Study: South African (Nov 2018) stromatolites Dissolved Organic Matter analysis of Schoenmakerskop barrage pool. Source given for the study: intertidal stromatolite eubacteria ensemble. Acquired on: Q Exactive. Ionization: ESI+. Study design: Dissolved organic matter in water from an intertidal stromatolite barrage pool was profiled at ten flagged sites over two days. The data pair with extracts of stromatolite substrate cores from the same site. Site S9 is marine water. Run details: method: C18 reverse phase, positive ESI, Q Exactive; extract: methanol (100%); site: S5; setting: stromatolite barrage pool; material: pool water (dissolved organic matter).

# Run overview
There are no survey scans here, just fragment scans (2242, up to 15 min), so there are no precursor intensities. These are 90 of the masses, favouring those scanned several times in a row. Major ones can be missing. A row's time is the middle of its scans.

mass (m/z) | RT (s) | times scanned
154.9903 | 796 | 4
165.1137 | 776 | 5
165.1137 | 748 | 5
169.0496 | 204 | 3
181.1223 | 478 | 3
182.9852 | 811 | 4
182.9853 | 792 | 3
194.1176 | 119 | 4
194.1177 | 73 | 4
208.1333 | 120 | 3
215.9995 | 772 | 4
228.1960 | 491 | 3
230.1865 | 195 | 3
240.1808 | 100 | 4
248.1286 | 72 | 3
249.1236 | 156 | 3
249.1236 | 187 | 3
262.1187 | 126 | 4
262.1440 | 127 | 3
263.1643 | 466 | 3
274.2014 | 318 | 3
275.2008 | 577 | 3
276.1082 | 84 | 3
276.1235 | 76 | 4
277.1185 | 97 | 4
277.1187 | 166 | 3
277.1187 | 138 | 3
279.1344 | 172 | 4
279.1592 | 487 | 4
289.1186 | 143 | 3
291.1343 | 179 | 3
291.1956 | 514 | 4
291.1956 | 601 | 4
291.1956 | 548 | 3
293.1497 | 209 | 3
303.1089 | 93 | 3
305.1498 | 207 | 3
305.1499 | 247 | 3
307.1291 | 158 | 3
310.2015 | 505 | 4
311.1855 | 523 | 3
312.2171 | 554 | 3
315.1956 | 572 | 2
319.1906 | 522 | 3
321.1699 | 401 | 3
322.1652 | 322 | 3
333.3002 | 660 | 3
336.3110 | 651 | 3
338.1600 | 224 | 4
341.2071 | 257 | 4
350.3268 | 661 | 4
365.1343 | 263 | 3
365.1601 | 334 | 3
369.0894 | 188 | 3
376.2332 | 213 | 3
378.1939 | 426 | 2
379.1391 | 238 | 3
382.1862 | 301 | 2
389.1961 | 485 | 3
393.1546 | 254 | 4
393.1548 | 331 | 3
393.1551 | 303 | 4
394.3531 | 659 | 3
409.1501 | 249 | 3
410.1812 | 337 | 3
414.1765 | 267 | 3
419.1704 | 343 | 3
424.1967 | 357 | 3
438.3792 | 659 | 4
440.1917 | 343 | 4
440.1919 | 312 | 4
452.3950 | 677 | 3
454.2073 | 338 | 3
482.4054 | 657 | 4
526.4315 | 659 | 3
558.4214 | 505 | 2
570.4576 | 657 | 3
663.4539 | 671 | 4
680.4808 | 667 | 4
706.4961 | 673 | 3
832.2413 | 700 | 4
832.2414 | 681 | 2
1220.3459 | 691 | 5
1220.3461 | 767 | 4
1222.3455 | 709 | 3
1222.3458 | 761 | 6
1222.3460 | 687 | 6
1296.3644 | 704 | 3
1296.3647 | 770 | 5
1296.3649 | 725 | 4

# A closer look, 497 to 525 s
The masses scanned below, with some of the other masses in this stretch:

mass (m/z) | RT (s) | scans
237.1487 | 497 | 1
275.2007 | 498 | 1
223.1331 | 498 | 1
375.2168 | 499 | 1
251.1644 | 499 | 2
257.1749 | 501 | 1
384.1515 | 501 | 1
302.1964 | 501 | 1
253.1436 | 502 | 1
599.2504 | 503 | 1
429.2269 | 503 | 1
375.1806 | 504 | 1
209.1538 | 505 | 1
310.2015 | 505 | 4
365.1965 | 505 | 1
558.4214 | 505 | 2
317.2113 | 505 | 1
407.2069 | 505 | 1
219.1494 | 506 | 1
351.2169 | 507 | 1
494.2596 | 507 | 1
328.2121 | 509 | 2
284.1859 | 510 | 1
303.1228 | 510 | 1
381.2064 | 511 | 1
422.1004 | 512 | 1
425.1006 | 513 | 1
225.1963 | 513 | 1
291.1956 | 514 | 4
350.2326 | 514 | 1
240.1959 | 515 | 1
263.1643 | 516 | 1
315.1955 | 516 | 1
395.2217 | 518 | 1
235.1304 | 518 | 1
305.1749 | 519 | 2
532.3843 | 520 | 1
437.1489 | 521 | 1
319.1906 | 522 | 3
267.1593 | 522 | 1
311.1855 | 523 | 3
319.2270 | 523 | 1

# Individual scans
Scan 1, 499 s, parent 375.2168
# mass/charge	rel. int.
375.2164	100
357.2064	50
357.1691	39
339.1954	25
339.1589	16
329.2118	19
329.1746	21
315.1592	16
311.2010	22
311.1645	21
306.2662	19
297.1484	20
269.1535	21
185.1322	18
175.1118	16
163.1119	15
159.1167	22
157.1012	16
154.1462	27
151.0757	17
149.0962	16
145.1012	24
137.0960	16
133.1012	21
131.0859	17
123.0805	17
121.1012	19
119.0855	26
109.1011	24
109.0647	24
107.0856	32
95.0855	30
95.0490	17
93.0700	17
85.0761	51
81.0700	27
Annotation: Composition C22H31O5+; not identified further. Estimated probability 0.99.
Candidates, with the chance of each:
- Akaeolide, CCCC1C(=O)C2CCC3(C)CC(C)C(O3)C(O)C=C(C)C(=O)CC1OC2=O as [M+H-H2O]+ (0.19)
- CCC1C(C(C)C)C(O)C2OC23C2(C)CCC4=C(COC4=O)C2CC2OC213 as [M+H]+ (0.03)
- other (0.78)
Annotated peaks:
- 81.0700: C6H9+
- 93.0700: C7H9+
- 95.0490: C6H7O+
- 95.0855: C7H11+
- 107.0856: C8H11+
- 109.0647: C7H9O+
- 109.1011: C8H13+
- 119.0855: C9H11+
- 131.0859: C10H11+
- 133.1012: C10H13+
- 137.0960: C9H13O+
- 145.1012: C11H13+
- 149.0962: C10H13O+
- 151.0757: C9H11O2+
- 157.1012: C12H13+
- 159.1167: C12H15+
- 163.1119: C11H15O+
- 175.1118: C12H15O+
- 185.1322: C14H17+
- 269.1535: C18H21O2+
- 297.1484: C19H21O3+
- 311.1645: C20H23O3+
- 311.2010: C21H27O2+ (loss of CH2O2 + H2O)
- 315.1592: C19H23O4+ (loss of C3H8O)
- 329.1746: C20H25O4+ (loss of C2H6O)
- 329.2118: C21H29O3+ (loss of CH2O2)
- 339.1954: C22H27O3+ (loss of 2 H2O)
- 357.2064: C22H29O4+ (loss of H2O)
- 375.2164: C22H31O5+ precursor

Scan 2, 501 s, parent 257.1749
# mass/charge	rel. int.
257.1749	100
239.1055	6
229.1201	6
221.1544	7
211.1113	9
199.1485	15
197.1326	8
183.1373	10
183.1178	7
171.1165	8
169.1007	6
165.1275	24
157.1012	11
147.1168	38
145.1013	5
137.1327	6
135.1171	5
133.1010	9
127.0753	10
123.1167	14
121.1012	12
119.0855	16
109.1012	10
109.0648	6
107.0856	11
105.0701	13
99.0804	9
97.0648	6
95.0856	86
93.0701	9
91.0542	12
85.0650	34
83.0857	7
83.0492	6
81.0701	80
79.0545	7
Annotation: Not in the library, but it fragments like FA 12:2;O2 offset by +28.0313 = +C2H4. Ion C14H25O4+, neutral C14H24O4. Treat the relationship as a lead only.
Annotated peaks:
- 79.0545: C6H7+
- 81.0701: C6H9+
- 83.0492: C5H7O+
- 83.0857: C6H11+
- 85.0650: C5H9O+
- 91.0542: C7H7+
- 93.0701: C7H9+
- 95.0856: C7H11+
- 97.0648: C6H9O+
- 99.0804: C6H11O+
- 105.0701: C8H9+
- 107.0856: C8H11+
- 109.0648: C7H9O+
- 109.1012: C8H13+
- 119.0855: C9H11+
- 123.1167: C9H15+
- 127.0753: C7H11O2+
- 133.1010: C10H13+
- 135.1171: C10H15+
- 137.1327: C10H17+
- 145.1013: C11H13+
- 147.1168: C11H15+
- 157.1012: C12H13+
- 165.1275: C11H17O+ (loss of C3H8O3)
- 183.1373: C11H19O2+ (loss of C3H6O2)
- 221.1544: C14H21O2+ (loss of 2 H2O)
- 257.1749: C14H25O4+ precursor

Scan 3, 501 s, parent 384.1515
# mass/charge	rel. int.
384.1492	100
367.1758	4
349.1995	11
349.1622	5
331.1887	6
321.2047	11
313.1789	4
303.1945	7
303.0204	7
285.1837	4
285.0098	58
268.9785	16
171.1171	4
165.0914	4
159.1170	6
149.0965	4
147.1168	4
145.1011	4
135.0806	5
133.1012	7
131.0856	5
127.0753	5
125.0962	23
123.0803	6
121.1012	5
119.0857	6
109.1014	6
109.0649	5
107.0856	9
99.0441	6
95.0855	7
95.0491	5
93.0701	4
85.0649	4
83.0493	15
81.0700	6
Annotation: Reads as siloxane background ion. A better scan would help confirm this. Estimated probability 0.93.

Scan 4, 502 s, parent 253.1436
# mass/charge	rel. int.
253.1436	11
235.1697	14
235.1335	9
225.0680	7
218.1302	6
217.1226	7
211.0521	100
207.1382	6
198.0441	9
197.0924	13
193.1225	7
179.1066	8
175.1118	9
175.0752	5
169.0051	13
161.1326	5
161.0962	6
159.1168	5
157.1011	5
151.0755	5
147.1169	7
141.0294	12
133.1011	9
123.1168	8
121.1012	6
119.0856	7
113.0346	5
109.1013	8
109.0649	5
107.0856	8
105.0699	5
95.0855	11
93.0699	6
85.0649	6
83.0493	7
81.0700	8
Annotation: Composition C14H21O4+; not identified further. Much of the strong signal is not assigned to this ion.

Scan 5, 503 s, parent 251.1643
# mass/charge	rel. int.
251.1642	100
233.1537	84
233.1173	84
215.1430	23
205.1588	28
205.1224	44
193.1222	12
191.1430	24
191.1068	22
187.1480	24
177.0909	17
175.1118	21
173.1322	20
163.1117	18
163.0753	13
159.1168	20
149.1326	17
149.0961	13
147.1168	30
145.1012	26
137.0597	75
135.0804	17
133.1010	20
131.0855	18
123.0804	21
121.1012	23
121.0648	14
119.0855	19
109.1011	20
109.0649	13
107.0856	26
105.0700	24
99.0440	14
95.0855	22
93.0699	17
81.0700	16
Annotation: Likely formula C15H22O3 ([M+H]+, ion C15H23O3+). Estimated probability 0.91.
Annotated peaks:
- 81.0700: C6H9+
- 93.0699: C7H9+
- 95.0855: C7H11+
- 99.0440: C5H7O2+
- 105.0700: C8H9+
- 107.0856: C8H11+
- 109.0649: C7H9O+
- 109.1011: C8H13+
- 119.0855: C9H11+
- 121.0648: C8H9O+
- 131.0855: C10H11+
- 133.1010: C10H13+
- 137.0597: C8H9O2+
- 145.1012: C11H13+
- 147.1168: C11H15+
- 149.0961: C10H13O+
- 149.1326: C11H17+
- 159.1168: C12H15+ (loss of C3H8O3)
- 163.0753: C10H11O2+ (loss of C5H12O)
- 163.1117: C11H15O+ (loss of C4H8O2)
- 173.1322: C13H17+ (loss of C2H6O3)
- 175.1118: C12H15O+ (loss of C3H8O2)
- 177.0909: C11H13O2+ (loss of C4H10O)
- 187.1480: C14H19+ (loss of CH2O2 + H2O)
- 191.1068: C12H15O2+ (loss of C3H8O)
- 191.1430: C13H19O+ (loss of C2H4O2)
- 193.1222: C12H17O2+ (loss of C3H6O)
- 205.1224: C13H17O2+ (loss of C2H6O)
- 205.1588: C14H21O+ (loss of CH2O2)
- 215.1430: C15H19O+ (loss of 2 H2O)
- 233.1537: C15H21O2+ (loss of H2O)
- 251.1642: C15H23O3+ precursor

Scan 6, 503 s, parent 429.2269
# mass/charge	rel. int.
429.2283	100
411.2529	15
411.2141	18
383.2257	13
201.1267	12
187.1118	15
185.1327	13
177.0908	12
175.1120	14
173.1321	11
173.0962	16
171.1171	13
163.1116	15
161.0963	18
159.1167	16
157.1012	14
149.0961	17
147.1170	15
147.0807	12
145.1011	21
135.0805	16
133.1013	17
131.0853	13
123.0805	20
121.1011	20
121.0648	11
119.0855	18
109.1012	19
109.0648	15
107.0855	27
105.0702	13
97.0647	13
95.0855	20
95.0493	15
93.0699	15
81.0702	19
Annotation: Composition C25H33O6+; not identified further. Estimated probability 1.00.
Annotated peaks:
- 81.0702: C6H9+
- 93.0699: C7H9+
- 95.0493: C6H7O+
- 95.0855: C7H11+
- 97.0647: C6H9O+
- 105.0702: C8H9+
- 107.0855: C8H11+
- 109.0648: C7H9O+
- 109.1012: C8H13+
- 119.0855: C9H11+
- 121.0648: C8H9O+
- 131.0853: C10H11+
- 133.1013: C10H13+
- 145.1011: C11H13+
- 147.0807: C10H11O+
- 147.1170: C11H15+
- 149.0961: C10H13O+
- 157.1012: C12H13+
- 159.1167: C12H15+
- 161.0963: C11H13O+
- 163.1116: C11H15O+
- 171.1171: C13H15+
- 173.0962: C12H13O+
- 173.1321: C13H17+
- 175.1120: C12H15O+
- 177.0908: C11H13O2+
- 185.1327: C14H17+
- 187.1118: C13H15O+
- 201.1267: C14H17O+
- 429.2283: C25H33O6+ precursor

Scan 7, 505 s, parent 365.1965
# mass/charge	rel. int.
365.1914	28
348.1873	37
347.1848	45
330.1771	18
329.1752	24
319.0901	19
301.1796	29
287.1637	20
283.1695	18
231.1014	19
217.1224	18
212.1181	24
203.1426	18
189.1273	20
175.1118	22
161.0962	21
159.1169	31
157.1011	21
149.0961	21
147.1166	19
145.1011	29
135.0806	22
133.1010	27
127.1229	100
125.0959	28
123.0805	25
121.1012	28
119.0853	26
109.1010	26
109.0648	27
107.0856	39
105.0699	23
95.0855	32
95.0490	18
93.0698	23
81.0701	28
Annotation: Tentative composition C20H29O6+. Estimated probability 0.63.
Annotated peaks:
- 81.0701: C6H9+
- 93.0698: C7H9+
- 95.0490: C6H7O+
- 95.0855: C7H11+
- 105.0699: C8H9+
- 107.0856: C8H11+
- 109.0648: C7H9O+
- 109.1010: C8H13+
- 119.0853: C9H11+
- 125.0959: C8H13O+
- 133.1010: C10H13+
- 145.1011: C11H13+
- 147.1166: C11H15+
- 149.0961: C10H13O+
- 157.1011: C12H13+
- 159.1169: C12H15+
- 161.0962: C11H13O+
- 175.1118: C12H15O+
- 189.1273: C13H17O+
- 203.1426: C14H19O+
- 217.1224: C14H17O2+
- 231.1014: C14H15O3+
- 283.1695: C19H23O2+
- 287.1637: C18H23O3+ (loss of C2H6O3)
- 301.1796: C19H25O3+ (loss of CH2O2 + H2O)
- 329.1752: C20H25O4+ (loss of 2 H2O)
- 347.1848: C20H27O5+ (loss of H2O)
- 365.1914: C20H29O6+ precursor

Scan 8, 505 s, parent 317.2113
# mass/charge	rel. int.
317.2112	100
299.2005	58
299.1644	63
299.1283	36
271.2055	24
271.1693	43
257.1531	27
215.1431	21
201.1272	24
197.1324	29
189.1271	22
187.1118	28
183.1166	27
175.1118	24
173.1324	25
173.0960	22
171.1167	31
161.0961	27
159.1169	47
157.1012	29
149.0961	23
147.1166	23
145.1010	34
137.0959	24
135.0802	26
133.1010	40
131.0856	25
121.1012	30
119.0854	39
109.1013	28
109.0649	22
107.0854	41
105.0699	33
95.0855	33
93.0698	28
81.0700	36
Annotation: Composition C20H29O3+; not identified further. Estimated probability 1.00.
Annotated peaks:
- 81.0700: C6H9+
- 93.0698: C7H9+
- 95.0855: C7H11+
- 105.0699: C8H9+
- 107.0854: C8H11+
- 109.0649: C7H9O+
- 109.1013: C8H13+
- 119.0854: C9H11+
- 131.0856: C10H11+
- 133.1010: C10H13+
- 137.0959: C9H13O+
- 145.1010: C11H13+
- 147.1166: C11H15+
- 149.0961: C10H13O+
- 157.1012: C12H13+
- 159.1169: C12H15+
- 161.0961: C11H13O+
- 171.1167: C13H15+
- 173.0960: C12H13O+
- 173.1324: C13H17+
- 175.1118: C12H15O+
- 183.1166: C14H15+
- 187.1118: C13H15O+
- 189.1271: C13H17O+
- 197.1324: C15H17+
- 201.1272: C14H17O+
- 215.1431: C15H19O+
- 257.1531: C17H21O2+ (loss of C3H8O)
- 271.1693: C18H23O2+ (loss of C2H6O)
- 271.2055: C19H27O+ (loss of CH2O2)
- 299.2005: C20H27O2+ (loss of H2O)
- 317.2112: C20H29O3+ precursor

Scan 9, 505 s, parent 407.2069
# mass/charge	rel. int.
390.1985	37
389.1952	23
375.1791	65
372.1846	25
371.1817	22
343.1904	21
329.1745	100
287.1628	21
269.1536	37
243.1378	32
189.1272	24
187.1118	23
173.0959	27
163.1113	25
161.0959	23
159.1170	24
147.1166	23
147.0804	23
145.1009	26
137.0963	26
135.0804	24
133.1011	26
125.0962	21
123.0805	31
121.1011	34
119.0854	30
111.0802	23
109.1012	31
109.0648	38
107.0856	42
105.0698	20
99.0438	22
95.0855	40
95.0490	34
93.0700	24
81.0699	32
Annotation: Likely formula C22H30O7 ([M+H]+, ion C22H31O7+). Estimated probability 0.93.
Annotated peaks:
- 81.0699: C6H9+
- 93.0700: C7H9+
- 95.0490: C6H7O+
- 95.0855: C7H11+
- 99.0438: C5H7O2+
- 105.0698: C8H9+
- 107.0856: C8H11+
- 109.0648: C7H9O+
- 109.1012: C8H13+
- 111.0802: C7H11O+
- 119.0854: C9H11+
- 125.0962: C8H13O+
- 133.1011: C10H13+
- 137.0963: C9H13O+
- 145.1009: C11H13+
- 147.0804: C10H11O+
- 147.1166: C11H15+
- 159.1170: C12H15+
- 161.0959: C11H13O+
- 163.1113: C11H15O+
- 173.0959: C12H13O+
- 187.1118: C13H15O+
- 189.1272: C13H17O+
- 243.1378: C16H19O2+
- 269.1536: C18H21O2+
- 329.1745: C20H25O4+ (loss of C2H6O3)
- 343.1904: C21H27O4+ (loss of CH2O2 + H2O)
- 375.1791: C21H27O6+ (loss of CH4O)
- 389.1952: C22H29O6+ (loss of H2O)

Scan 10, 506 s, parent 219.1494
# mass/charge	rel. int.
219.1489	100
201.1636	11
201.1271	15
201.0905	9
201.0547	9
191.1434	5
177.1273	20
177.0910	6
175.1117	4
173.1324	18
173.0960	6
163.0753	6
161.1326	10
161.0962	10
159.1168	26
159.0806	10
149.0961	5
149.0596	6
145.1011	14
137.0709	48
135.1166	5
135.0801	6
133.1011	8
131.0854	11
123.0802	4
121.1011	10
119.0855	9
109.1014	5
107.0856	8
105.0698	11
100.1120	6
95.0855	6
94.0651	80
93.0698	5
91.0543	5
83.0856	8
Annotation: Likely 1-cyclohexyl-3-phenylurea, O=C(Nc1ccccc1)NC1CCCCC1 (C13H18N2O, [M+H]+). Estimated probability 0.77.
Candidates for C13H18N2O [M+H]+, with the chance of each:
- 1-cyclohexyl-3-phenylurea, O=C(Nc1ccccc1)NC1CCCCC1 (0.77)
- other (0.23)
Annotated peaks:
- 83.0856: C6H11+
- 91.0543: C7H7+
- 93.0698: C7H9+
- 94.0651: C6H8N+
- 95.0855: C7H11+
- 100.1120: C6H14N+
- 105.0698: C8H9+
- 107.0856: C8H11+
- 109.1014: C8H13+
- 119.0855: C9H11+
- 131.0854: C10H11+ (loss of C3H8N2O)
- 133.1011: C10H13+ (loss of C3H6N2O)
- 135.1166: C10H15+ (loss of C3H4N2O)
- 137.0709: C7H9N2O+ (loss of C6H10)
- 145.1011: C11H13+ (loss of C2H6N2O)
- 149.0961: C10H13O+ (loss of C3H6N2)
- 159.0806: C11H11O+ (loss of C2H8N2)
- 159.1168: C12H15+ (loss of CH4N2O)
- 161.0962: C11H13O+ (loss of C2H6N2)
- 161.1326: C12H17+ (loss of CH2N2O)
- 173.0960: C12H13O+ (loss of CH6N2)
- 175.1117: C12H15O+ (loss of CH4N2)
- 177.1273: C12H17O+ (loss of CH2N2)
- 219.1489: C13H19N2O+ precursor

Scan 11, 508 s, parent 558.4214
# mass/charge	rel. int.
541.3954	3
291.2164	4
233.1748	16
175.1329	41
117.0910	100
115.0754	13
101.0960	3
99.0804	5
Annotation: [M+NH4]+ of C27H56O10; best candidate, uncertain: PPG (9), CC(O)COC(C)COC(C)COC(C)COC(C)COC(C)COC(C)COC(C)COC(C)CO. Estimated probability 0.67. Likely class: Organooxygen compounds.
Candidates for C27H56O10 [M+NH4]+, with the chance of each:
- PPG (9), CC(O)COC(C)COC(C)COC(C)COC(C)COC(C)COC(C)COC(C)COC(C)CO (0.67)
- other (0.33)
Annotated peaks:
- 99.0804: C6H11O+
- 115.0754: C6H11O2+
- 117.0910: C6H13O2+
- 175.1329: C9H19O3+
- 233.1748: C12H25O4+

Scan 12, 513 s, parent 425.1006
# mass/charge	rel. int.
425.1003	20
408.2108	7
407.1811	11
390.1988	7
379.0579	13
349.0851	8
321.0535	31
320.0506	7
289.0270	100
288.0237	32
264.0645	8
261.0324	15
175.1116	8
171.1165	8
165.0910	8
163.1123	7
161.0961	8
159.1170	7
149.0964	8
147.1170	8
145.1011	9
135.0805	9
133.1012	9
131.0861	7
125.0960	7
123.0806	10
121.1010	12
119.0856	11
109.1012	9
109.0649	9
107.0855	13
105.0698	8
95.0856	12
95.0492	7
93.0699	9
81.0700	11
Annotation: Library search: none. Formula: undetermined. Neutral losses: C2H6O to 379.0579. Fragments with one fitting formula: 171.1165 C13H15+, 165.0910 C10H13O2+, 159.1170 C12H15+, 149.0964 C10H13O+, 147.1170 C11H15+, 145.1011 C11H13+, 133.1012 C10H13+, 125.0960 C8H13O+, 119.0856 C9H11+, 109.1012 C8H13+, 109.0649 C7H9O+, 107.0855 C8H11+, 105.0698 C8H9+, 95.0856 C7H11+, 95.0492 C6H7O+, 93.0699 C7H9+, 81.0700 C6H9+.

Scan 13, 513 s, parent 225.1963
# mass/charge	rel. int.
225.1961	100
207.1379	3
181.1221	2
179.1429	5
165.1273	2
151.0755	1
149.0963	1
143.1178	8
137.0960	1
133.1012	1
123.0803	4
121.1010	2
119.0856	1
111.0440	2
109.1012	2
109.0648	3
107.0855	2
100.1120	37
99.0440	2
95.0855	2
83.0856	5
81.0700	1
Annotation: [M+H]+ of C13H24N2O; best candidate, uncertain: Dicyclohexylurea, O=C(NC1CCCCC1)NC1CCCCC1. Estimated probability 0.70.
Candidates for C13H24N2O [M+H]+, with the chance of each:
- Dicyclohexylurea, O=C(NC1CCCCC1)NC1CCCCC1 (0.70)
- other (0.30)
Annotated peaks:
- 83.0856: C6H11+
- 95.0855: C7H11+
- 100.1120: C6H14N+
- 107.0855: C8H11+
- 109.0648: C7H9O+
- 109.1012: C8H13+
- 143.1178: C7H15N2O+ (loss of C6H10)
- 165.1273: C11H17O+ (loss of C2H8N2)
- 179.1429: C12H19O+ (loss of CH6N2)
- 225.1961: C13H25N2O+ precursor

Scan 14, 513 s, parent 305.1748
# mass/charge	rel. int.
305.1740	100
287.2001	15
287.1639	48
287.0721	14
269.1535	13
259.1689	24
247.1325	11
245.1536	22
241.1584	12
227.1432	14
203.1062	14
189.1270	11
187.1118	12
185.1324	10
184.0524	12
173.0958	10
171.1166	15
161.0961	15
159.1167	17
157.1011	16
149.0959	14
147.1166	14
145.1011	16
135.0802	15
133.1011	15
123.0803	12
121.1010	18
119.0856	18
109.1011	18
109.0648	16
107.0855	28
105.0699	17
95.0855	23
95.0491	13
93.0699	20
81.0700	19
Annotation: Level 3: related to the [M+H]+ ion of parthenolide, C=C1C(=O)OC2C1CCC(C)=CCCC1(C)OC21, with +C3H4O (+56.0262 Da). So [M+H]+ of C18H24O4. The link is tentative.
Annotated peaks:
- 81.0700: C6H9+
- 93.0699: C7H9+
- 95.0855: C7H11+
- 105.0699: C8H9+
- 107.0855: C8H11+
- 109.0648: C7H9O+
- 109.1011: C8H13+
- 119.0856: C9H11+
- 133.1011: C10H13+
- 145.1011: C11H13+
- 147.1166: C11H15+
- 149.0959: C10H13O+
- 157.1011: C12H13+
- 159.1167: C12H15+
- 161.0961: C11H13O+
- 171.1166: C13H15+
- 173.0958: C12H13O+
- 185.1324: C14H17+
- 187.1118: C13H15O+
- 189.1270: C13H17O+
- 203.1062: C13H15O2+
- 227.1432: C16H19O+ (loss of C2H6O3)
- 241.1584: C17H21O+ (loss of CH2O2 + H2O)
- 245.1536: C16H21O2+ (loss of C2H4O2)
- 247.1325: C15H19O3+ (loss of C3H6O)
- 259.1689: C17H23O2+ (loss of CH2O2)
- 269.1535: C18H21O2+ (loss of 2 H2O)
- 287.1639: C18H23O3+ (loss of H2O)
- 305.1740: C18H25O4+ precursor

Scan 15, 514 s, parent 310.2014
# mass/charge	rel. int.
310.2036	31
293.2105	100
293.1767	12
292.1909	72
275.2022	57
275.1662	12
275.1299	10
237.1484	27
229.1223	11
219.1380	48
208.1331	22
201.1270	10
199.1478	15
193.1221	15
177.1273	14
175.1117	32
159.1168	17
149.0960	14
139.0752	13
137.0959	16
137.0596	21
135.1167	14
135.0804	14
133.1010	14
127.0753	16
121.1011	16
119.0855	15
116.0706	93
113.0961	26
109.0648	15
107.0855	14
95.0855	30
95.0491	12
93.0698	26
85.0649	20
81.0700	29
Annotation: Composition C17H28NO4+; not identified further. Estimated probability 0.99.
Annotated peaks:
- 81.0700: C6H9+
- 85.0649: C5H9O+
- 93.0698: C7H9+
- 95.0491: C6H7O+
- 95.0855: C7H11+
- 107.0855: C8H11+
- 109.0648: C7H9O+
- 113.0961: C7H13O+
- 116.0706: C5H10NO2+
- 119.0855: C9H11+
- 127.0753: C7H11O2+
- 133.1010: C10H13+
- 135.1167: C10H15+
- 137.0596: C8H9O2+
- 137.0959: C9H13O+
- 139.0752: C8H11O2+
- 149.0960: C10H13O+
- 159.1168: C12H15+
- 175.1117: C12H15O+
- 177.1273: C12H17O+
- 193.1221: C12H17O2+
- 199.1478: C15H19+
- 201.1270: C14H17O+
- 208.1331: C12H18NO2+
- 219.1380: C14H19O2+ (loss of C3H9NO2)
- 229.1223: C15H17O2+
- 237.1484: C14H21O3+ (loss of C3H7NO)
- 292.1909: C17H26NO3+ (loss of H2O)
- 310.2036: C17H28NO4+ precursor

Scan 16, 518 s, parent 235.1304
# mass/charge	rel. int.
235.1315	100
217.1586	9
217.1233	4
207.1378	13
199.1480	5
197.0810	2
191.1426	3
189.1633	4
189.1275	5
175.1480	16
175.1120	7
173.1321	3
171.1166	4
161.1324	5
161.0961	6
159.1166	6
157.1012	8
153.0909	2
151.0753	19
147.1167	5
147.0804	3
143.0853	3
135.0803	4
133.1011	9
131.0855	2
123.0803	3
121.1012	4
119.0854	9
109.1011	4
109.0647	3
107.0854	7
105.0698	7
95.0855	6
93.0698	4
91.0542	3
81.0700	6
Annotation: Tentative composition C12H20NaO3+. Estimated probability 0.78.
Annotated peaks:
- 81.0700: C6H9+
- 91.0542: C7H7+
- 93.0698: C7H9+
- 95.0855: C7H11+
- 105.0698: C8H9+
- 107.0854: C8H11+
- 109.0647: C7H9O+
- 109.1011: C8H13+
- 119.0854: C9H11+
- 131.0855: C10H11+
- 133.1011: C10H13+
- 143.0853: C11H11+
- 147.0804: C10H11O+
- 147.1167: C11H15+
- 151.0753: C9H11O2+
- 153.0909: C9H13O2+ (loss of C3H7NaO)
- 157.1012: C12H13+
- 159.1166: C12H15+
- 161.0961: C11H13O+
- 161.1324: C12H17+
- 175.1120: C12H15O+
- 235.1315: C12H20NaO3+ precursor

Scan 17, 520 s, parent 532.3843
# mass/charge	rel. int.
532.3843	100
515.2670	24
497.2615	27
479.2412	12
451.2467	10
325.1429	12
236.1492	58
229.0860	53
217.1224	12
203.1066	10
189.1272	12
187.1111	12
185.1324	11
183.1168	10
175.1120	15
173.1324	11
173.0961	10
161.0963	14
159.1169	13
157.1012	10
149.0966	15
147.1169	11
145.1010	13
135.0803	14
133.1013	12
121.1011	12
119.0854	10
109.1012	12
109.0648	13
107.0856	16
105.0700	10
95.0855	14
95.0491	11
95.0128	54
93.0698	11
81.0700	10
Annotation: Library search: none. Formula: undetermined. Fragments with one fitting formula: 173.1324 C13H17+, 159.1169 C12H15+, 157.1012 C12H13+, 147.1169 C11H15+, 145.1010 C11H13+, 133.1013 C10H13+, 119.0854 C9H11+, 109.1012 C8H13+, 109.0648 C7H9O+, 107.0856 C8H11+, 105.0700 C8H9+, 95.0855 C7H11+, 95.0491 C6H7O+, 95.0128 C5H3O2+, 93.0698 C7H9+, 81.0700 C6H9+.

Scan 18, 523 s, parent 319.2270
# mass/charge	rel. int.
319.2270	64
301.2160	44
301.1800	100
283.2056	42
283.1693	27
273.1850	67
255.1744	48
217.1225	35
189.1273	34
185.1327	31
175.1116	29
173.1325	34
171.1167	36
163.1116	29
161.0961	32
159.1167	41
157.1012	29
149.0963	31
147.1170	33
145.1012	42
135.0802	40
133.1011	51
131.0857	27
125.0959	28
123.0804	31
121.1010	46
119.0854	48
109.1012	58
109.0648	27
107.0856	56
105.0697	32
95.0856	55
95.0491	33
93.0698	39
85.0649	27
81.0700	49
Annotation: Likely formula C20H30O3 ([M+H]+, ion C20H31O3+). Estimated probability 0.72.
Annotated peaks:
- 81.0700: C6H9+
- 85.0649: C5H9O+
- 93.0698: C7H9+
- 95.0491: C6H7O+
- 95.0856: C7H11+
- 105.0697: C8H9+
- 107.0856: C8H11+
- 109.0648: C7H9O+
- 109.1012: C8H13+
- 119.0854: C9H11+
- 125.0959: C8H13O+
- 131.0857: C10H11+
- 133.1011: C10H13+
- 145.1012: C11H13+
- 147.1170: C11H15+
- 149.0963: C10H13O+
- 157.1012: C12H13+
- 159.1167: C12H15+
- 161.0961: C11H13O+
- 163.1116: C11H15O+
- 171.1167: C13H15+
- 173.1325: C13H17+
- 175.1116: C12H15O+
- 185.1327: C14H17+
- 189.1273: C13H17O+
- 217.1225: C14H17O2+
- 255.1744: C18H23O+
- 273.1850: C18H25O2+ (loss of C2H6O)
- 283.2056: C20H27O+ (loss of 2 H2O)
- 301.2160: C20H29O2+ (loss of H2O)
- 319.2270: C20H31O3+ precursor

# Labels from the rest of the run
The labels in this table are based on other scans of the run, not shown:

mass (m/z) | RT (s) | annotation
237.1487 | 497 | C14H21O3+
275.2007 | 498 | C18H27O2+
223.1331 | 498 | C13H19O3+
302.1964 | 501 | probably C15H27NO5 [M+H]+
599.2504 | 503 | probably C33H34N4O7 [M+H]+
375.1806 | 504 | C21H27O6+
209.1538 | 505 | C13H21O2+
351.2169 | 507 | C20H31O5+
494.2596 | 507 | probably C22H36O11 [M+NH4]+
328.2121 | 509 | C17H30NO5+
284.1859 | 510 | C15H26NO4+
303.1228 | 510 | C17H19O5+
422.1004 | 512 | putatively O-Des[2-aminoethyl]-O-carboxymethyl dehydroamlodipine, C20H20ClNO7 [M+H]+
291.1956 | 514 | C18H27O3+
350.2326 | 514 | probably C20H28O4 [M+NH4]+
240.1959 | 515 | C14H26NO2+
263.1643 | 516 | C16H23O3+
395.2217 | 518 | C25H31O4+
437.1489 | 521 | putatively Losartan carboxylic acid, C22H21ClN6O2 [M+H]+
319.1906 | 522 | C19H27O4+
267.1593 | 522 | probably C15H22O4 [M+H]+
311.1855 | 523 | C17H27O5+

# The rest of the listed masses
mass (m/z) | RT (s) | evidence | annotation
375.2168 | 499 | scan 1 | C22H31O5+
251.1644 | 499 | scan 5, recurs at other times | probably C15H22O3 [M+H]+ (perhaps background, or a peak's tail)
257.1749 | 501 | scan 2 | C14H25O4+
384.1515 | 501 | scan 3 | probably a siloxane background ion
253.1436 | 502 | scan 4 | probably C14H21O4+ (the spectrum may be mixed)
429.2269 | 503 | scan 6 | C25H33O6+
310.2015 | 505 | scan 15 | C17H28NO4+
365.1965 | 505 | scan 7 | tentatively C20H29O6+
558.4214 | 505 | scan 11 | tentatively PPG (9), C27H56O10 [M+NH4]+, usually a lab contaminant
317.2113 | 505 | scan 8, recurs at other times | C20H29O3+ (perhaps background, or a peak's tail)
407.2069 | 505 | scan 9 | probably C22H30O7 [M+H]+
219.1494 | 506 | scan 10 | likely 1-cyclohexyl-3-phenylurea, C13H18N2O [M+H]+
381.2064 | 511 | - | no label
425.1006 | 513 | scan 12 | no label
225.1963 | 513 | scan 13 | tentatively Dicyclohexylurea, C13H24N2O [M+H]+, usually a lab contaminant
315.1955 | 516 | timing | probably [M+H-H2O]+ of the molecule that gives 350.2326 (C20H28O4)
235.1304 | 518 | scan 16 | tentatively C12H20NaO3+
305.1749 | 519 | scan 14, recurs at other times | probably C18H24O4 [M+H]+ (perhaps background, or a peak's tail)
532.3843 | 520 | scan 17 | no label
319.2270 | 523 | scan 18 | probably C20H30O3 [M+H]+

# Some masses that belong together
- At 514 s, 2 masses probably come from one molecule, C20H28O4: 350.2326 [M+NH4]+ and 315.1955 [M+H-H2O]+.